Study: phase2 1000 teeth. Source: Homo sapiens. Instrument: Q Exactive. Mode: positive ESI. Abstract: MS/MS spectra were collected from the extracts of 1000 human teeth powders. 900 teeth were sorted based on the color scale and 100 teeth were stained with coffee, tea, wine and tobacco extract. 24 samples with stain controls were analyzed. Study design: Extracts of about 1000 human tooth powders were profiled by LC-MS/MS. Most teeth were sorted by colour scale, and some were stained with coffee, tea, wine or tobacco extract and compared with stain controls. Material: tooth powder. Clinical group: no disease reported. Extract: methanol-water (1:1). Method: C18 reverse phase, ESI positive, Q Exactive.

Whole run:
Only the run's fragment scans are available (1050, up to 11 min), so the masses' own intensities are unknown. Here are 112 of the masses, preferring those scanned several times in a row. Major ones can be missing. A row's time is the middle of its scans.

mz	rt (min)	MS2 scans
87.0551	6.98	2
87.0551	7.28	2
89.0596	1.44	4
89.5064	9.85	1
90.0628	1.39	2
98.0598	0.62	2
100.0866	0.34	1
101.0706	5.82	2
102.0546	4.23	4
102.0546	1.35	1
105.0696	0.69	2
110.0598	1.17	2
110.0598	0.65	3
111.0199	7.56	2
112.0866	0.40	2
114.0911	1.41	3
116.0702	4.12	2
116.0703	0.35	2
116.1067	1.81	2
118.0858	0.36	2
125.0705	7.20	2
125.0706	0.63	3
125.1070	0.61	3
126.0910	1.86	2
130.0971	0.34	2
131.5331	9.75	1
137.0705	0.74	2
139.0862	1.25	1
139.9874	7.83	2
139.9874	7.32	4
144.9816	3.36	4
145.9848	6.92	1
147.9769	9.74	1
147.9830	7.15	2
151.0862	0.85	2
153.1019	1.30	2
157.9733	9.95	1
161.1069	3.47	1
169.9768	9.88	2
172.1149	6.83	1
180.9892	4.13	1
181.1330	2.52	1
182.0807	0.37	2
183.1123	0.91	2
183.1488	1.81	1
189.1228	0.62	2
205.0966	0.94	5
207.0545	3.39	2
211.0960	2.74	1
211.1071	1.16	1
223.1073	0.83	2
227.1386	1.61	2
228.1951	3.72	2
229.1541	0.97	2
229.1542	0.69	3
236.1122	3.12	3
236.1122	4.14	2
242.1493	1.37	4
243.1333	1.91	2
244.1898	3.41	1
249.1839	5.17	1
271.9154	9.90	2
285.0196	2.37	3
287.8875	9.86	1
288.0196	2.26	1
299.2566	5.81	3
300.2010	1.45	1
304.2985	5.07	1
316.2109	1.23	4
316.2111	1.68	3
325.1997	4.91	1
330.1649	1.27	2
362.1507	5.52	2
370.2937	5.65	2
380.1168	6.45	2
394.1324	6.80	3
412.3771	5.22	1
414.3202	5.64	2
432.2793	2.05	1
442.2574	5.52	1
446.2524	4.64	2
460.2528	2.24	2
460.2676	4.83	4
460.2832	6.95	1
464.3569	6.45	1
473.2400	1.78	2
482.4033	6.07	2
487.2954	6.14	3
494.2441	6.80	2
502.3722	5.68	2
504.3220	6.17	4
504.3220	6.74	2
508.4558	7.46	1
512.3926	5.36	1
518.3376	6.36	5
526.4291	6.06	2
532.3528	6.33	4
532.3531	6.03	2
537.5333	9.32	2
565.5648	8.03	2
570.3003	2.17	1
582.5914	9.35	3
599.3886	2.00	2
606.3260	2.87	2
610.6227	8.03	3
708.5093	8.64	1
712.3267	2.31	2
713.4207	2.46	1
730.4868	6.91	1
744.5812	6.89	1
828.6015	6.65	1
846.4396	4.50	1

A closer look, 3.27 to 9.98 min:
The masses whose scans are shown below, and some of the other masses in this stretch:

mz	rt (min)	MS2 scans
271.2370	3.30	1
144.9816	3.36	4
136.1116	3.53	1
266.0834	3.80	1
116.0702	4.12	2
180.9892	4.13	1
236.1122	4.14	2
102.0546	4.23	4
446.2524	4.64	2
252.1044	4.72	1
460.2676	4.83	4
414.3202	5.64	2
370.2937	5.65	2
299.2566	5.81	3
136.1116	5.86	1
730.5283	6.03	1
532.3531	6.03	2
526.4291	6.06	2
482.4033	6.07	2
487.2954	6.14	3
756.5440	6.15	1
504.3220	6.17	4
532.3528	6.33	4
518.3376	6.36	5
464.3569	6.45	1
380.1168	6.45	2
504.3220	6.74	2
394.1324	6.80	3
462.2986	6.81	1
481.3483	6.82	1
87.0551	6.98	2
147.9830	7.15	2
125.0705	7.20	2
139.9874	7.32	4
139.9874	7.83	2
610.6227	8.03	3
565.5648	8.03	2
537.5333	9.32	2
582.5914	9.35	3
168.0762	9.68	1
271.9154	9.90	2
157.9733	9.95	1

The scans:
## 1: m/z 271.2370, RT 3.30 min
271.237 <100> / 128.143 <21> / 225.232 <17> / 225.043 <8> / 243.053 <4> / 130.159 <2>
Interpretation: Likely formula C15H30N2O2 ([M+H]+, ion C15H31N2O2+).
Assigned peaks:
271.237 = C15H31N2O2+ precursor
225.232 = C14H29N2+ (loss of CH2O2)
130.159 = C8H20N+
128.143 = C8H18N+

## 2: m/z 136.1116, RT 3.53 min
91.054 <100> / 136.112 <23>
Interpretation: Composition C9H14N+; not identified further. Class: Benzene and substituted derivatives. A better scan would help confirm this.
Assigned peaks:
136.112 = C9H14N+ precursor
91.054 = C7H7+ (loss of C2H7N)

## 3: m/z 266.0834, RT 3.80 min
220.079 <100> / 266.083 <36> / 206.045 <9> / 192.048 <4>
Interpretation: Likely formula C13H15NO3S ([M+H]+, ion C13H16NO3S+).
Assigned peaks:
266.083 = C13H16NO3S+ precursor
220.079 = C12H14NOS+ (loss of CH2O2)
Ranked candidates for C13H15NO3S [M+H]+:
3-Methyl-2-(3-oxo-1,2-benzothiazol-2(3H)-yl)pentanoic acid, CCC(C)C(C(=O)O)n1sc2ccccc2c1=O, p=46%
none of these, p=54%

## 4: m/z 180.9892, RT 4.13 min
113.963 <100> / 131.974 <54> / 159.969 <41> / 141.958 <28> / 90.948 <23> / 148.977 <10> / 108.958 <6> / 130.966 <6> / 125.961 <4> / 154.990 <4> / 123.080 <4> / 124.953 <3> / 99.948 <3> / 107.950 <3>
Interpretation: Reads as inorganic or metal-containing ion.

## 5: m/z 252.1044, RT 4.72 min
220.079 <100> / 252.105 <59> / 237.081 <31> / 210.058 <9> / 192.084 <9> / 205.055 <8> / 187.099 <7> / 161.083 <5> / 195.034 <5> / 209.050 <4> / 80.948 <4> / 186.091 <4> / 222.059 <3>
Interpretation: Likely formula C13H17NO2S ([M+H]+, ion C13H18NO2S+).
Assigned peaks:
252.105 = C13H18NO2S+ precursor
237.081 = C12H15NO2S+•
220.079 = C12H14NOS+ (loss of CH4O)
210.058 = C10H12NO2S+ (loss of C3H6)
192.084 = C11H14NS+ (loss of C2H4O2)
186.091 = C12H12NO+

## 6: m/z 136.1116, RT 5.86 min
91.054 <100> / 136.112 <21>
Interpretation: Ion formula probably C9H14N+. This ion alone may not settle the call.
Assigned peaks:
136.112 = C9H14N+ precursor
91.054 = C7H7+ (loss of C2H7N)

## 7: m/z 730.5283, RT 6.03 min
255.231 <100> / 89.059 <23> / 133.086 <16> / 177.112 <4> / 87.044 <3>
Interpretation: Likely CCCCCCCCCCCCCC(=O)OCCOCCOCCOCCOCCOCCOCCOCCOCCOCCOCCO or a close isomer (C36H72O13, [M+NH4]+).
Assigned peaks:
255.231 = C16H31O2+
133.086 = C6H13O3+
89.059 = C4H9O2+

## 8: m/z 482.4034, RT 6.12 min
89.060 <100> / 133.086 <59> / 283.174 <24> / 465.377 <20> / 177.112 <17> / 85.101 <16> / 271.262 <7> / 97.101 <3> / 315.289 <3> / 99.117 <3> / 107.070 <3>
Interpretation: Likely formula C25H52O7 ([M+NH4]+, ion C25H56NO7+). Class: Organooxygen compounds.
Assigned peaks:
465.377 = C25H53O7+ (loss of NH3)
283.174 = C12H27O7+
85.101 = C6H13+

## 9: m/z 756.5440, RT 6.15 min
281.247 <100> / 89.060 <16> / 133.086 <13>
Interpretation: Likely formula C38H74O13 ([M+NH4]+, ion C38H78NO13+).
Assigned peaks:
281.247 = C18H33O2+
133.086 = C6H13O3+
89.060 = C4H9O2+
Ranked candidates for C38H74O13 [M+NH4]+:
CCCCCCC=CCCCCCCCC(=O)OCCOCCOCCOCCOCCOCCOCCOCCOCCOCCOCCO (in silico), p=10%
CCCCCCC(O)CC=CCCCCCCCC(=O)OCCOCCOCCOCCOCCOCCOCCOCCOCCOCCO (in silico), p=3%
none of these, p=87%

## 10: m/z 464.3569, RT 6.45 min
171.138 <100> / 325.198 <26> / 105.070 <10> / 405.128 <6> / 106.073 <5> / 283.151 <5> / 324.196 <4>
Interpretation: Ion formula probably C24H50NO7+.
Assigned peaks:
171.138 = C10H19O2+
105.070 = C8H9+

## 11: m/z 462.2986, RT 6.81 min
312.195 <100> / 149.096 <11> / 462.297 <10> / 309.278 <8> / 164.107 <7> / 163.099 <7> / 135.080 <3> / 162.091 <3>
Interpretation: Ion formula probably C30H40NO3+.
Assigned peaks:
462.297 = C30H40NO3+ precursor
312.195 = C20H26NO2+
164.107 = C10H14NO+
149.096 = C10H13O+

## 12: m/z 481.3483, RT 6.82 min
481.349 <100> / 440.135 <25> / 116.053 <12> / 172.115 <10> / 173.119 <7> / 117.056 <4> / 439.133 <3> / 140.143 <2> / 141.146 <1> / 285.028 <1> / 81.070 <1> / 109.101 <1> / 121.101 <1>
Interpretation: Ion formula probably C26H50NaO6+. This ion alone may not settle the call.

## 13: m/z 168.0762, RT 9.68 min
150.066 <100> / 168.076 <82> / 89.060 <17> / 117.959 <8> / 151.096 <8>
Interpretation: Likely formula C7H9N3O2 ([M+H]+, ion C7H10N3O2+).
Assigned peaks:
168.076 = C7H10N3O2+ precursor
150.066 = C7H8N3O+ (loss of H2O)
Ranked candidates for C7H9N3O2 [M+H]+:
N-(6-methoxypyrimidin-4-yl)acetamide, COc1cc(NC(C)=O)ncn1, p=6%
CC(=O)c1c(N)nc(C)[nH]c1=O (in silico), p=4%
N-(2-methyl-6-oxo-1H-pyrimidin-4-yl)acetamide, CC(=O)Nc1cc(=O)[nH]c(C)n1 (in silico), p=3%
none of these, p=87%

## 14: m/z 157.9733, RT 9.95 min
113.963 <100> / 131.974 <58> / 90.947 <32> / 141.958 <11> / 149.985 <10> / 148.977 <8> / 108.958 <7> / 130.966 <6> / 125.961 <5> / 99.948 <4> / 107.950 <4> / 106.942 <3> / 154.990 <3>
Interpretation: Reads as inorganic or metal-containing ion.

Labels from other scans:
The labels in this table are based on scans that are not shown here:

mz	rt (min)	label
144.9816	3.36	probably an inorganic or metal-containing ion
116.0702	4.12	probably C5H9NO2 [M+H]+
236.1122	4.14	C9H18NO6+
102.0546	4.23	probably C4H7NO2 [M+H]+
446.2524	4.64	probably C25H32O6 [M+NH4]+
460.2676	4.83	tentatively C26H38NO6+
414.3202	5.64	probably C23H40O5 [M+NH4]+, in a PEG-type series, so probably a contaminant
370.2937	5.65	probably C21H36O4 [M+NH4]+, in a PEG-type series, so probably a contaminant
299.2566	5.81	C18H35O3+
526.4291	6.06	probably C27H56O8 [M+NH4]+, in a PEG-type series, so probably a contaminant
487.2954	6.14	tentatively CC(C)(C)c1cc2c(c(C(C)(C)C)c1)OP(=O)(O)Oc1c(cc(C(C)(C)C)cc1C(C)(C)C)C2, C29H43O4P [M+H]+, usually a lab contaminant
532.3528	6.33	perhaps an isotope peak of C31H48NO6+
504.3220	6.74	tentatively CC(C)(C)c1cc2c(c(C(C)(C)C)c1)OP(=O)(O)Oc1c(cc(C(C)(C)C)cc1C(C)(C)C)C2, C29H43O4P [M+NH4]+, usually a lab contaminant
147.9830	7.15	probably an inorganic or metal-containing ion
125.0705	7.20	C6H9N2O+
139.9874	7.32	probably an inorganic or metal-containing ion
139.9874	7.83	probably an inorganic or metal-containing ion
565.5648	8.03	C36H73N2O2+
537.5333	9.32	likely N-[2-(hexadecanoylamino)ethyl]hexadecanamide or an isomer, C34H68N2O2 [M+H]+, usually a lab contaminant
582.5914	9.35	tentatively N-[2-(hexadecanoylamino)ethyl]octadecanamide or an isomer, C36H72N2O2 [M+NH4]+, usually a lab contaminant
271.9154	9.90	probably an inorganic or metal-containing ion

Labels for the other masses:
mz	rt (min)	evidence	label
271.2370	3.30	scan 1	probably C15H30N2O2 [M+H]+
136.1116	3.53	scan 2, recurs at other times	probably C9H14N+ (perhaps background, or a peak's tail)
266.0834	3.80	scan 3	probably C13H15NO3S [M+H]+
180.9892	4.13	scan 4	probably an inorganic or metal-containing ion
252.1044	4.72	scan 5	probably C13H17NO2S [M+H]+
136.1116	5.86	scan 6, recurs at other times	tentatively C9H14N+ (perhaps background, or a peak's tail)
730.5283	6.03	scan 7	likely CCCCCCCCCCCCCC(=O)OCCOCCOCCOCCOCCOCCOCCOCCOCCOCCOCCO or an isomer, C36H72O13 [M+NH4]+, usually a lab contaminant
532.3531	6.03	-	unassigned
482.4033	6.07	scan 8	probably C25H52O7 [M+NH4]+, in a PEG-type series, so probably a contaminant
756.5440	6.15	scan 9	probably C38H74O13 [M+NH4]+
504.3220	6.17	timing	probably [M+NH4]+ of the molecule that gives 487.2954 (C29H43O4P), usually a lab contaminant
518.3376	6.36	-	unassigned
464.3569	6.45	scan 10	tentatively C24H50NO7+
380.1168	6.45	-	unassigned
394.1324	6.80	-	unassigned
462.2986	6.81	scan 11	tentatively C30H40NO3+
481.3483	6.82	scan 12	tentatively C26H50NaO6+
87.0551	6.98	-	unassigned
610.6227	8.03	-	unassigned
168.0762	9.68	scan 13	probably C7H9N3O2 [M+H]+
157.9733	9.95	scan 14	probably an inorganic or metal-containing ion

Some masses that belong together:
- At 6.14 min, 2 masses probably come from one molecule, tentatively CC(C)(C)c1cc2c(c(C(C)(C)C)c1)OP(=O)(O)Oc1c(cc(C(C)(C)C)cc1C(C)(C)C)C2 (C29H43O4P), usually a lab contaminant: 487.2954 [M+H]+ and 504.3220 [M+NH4]+.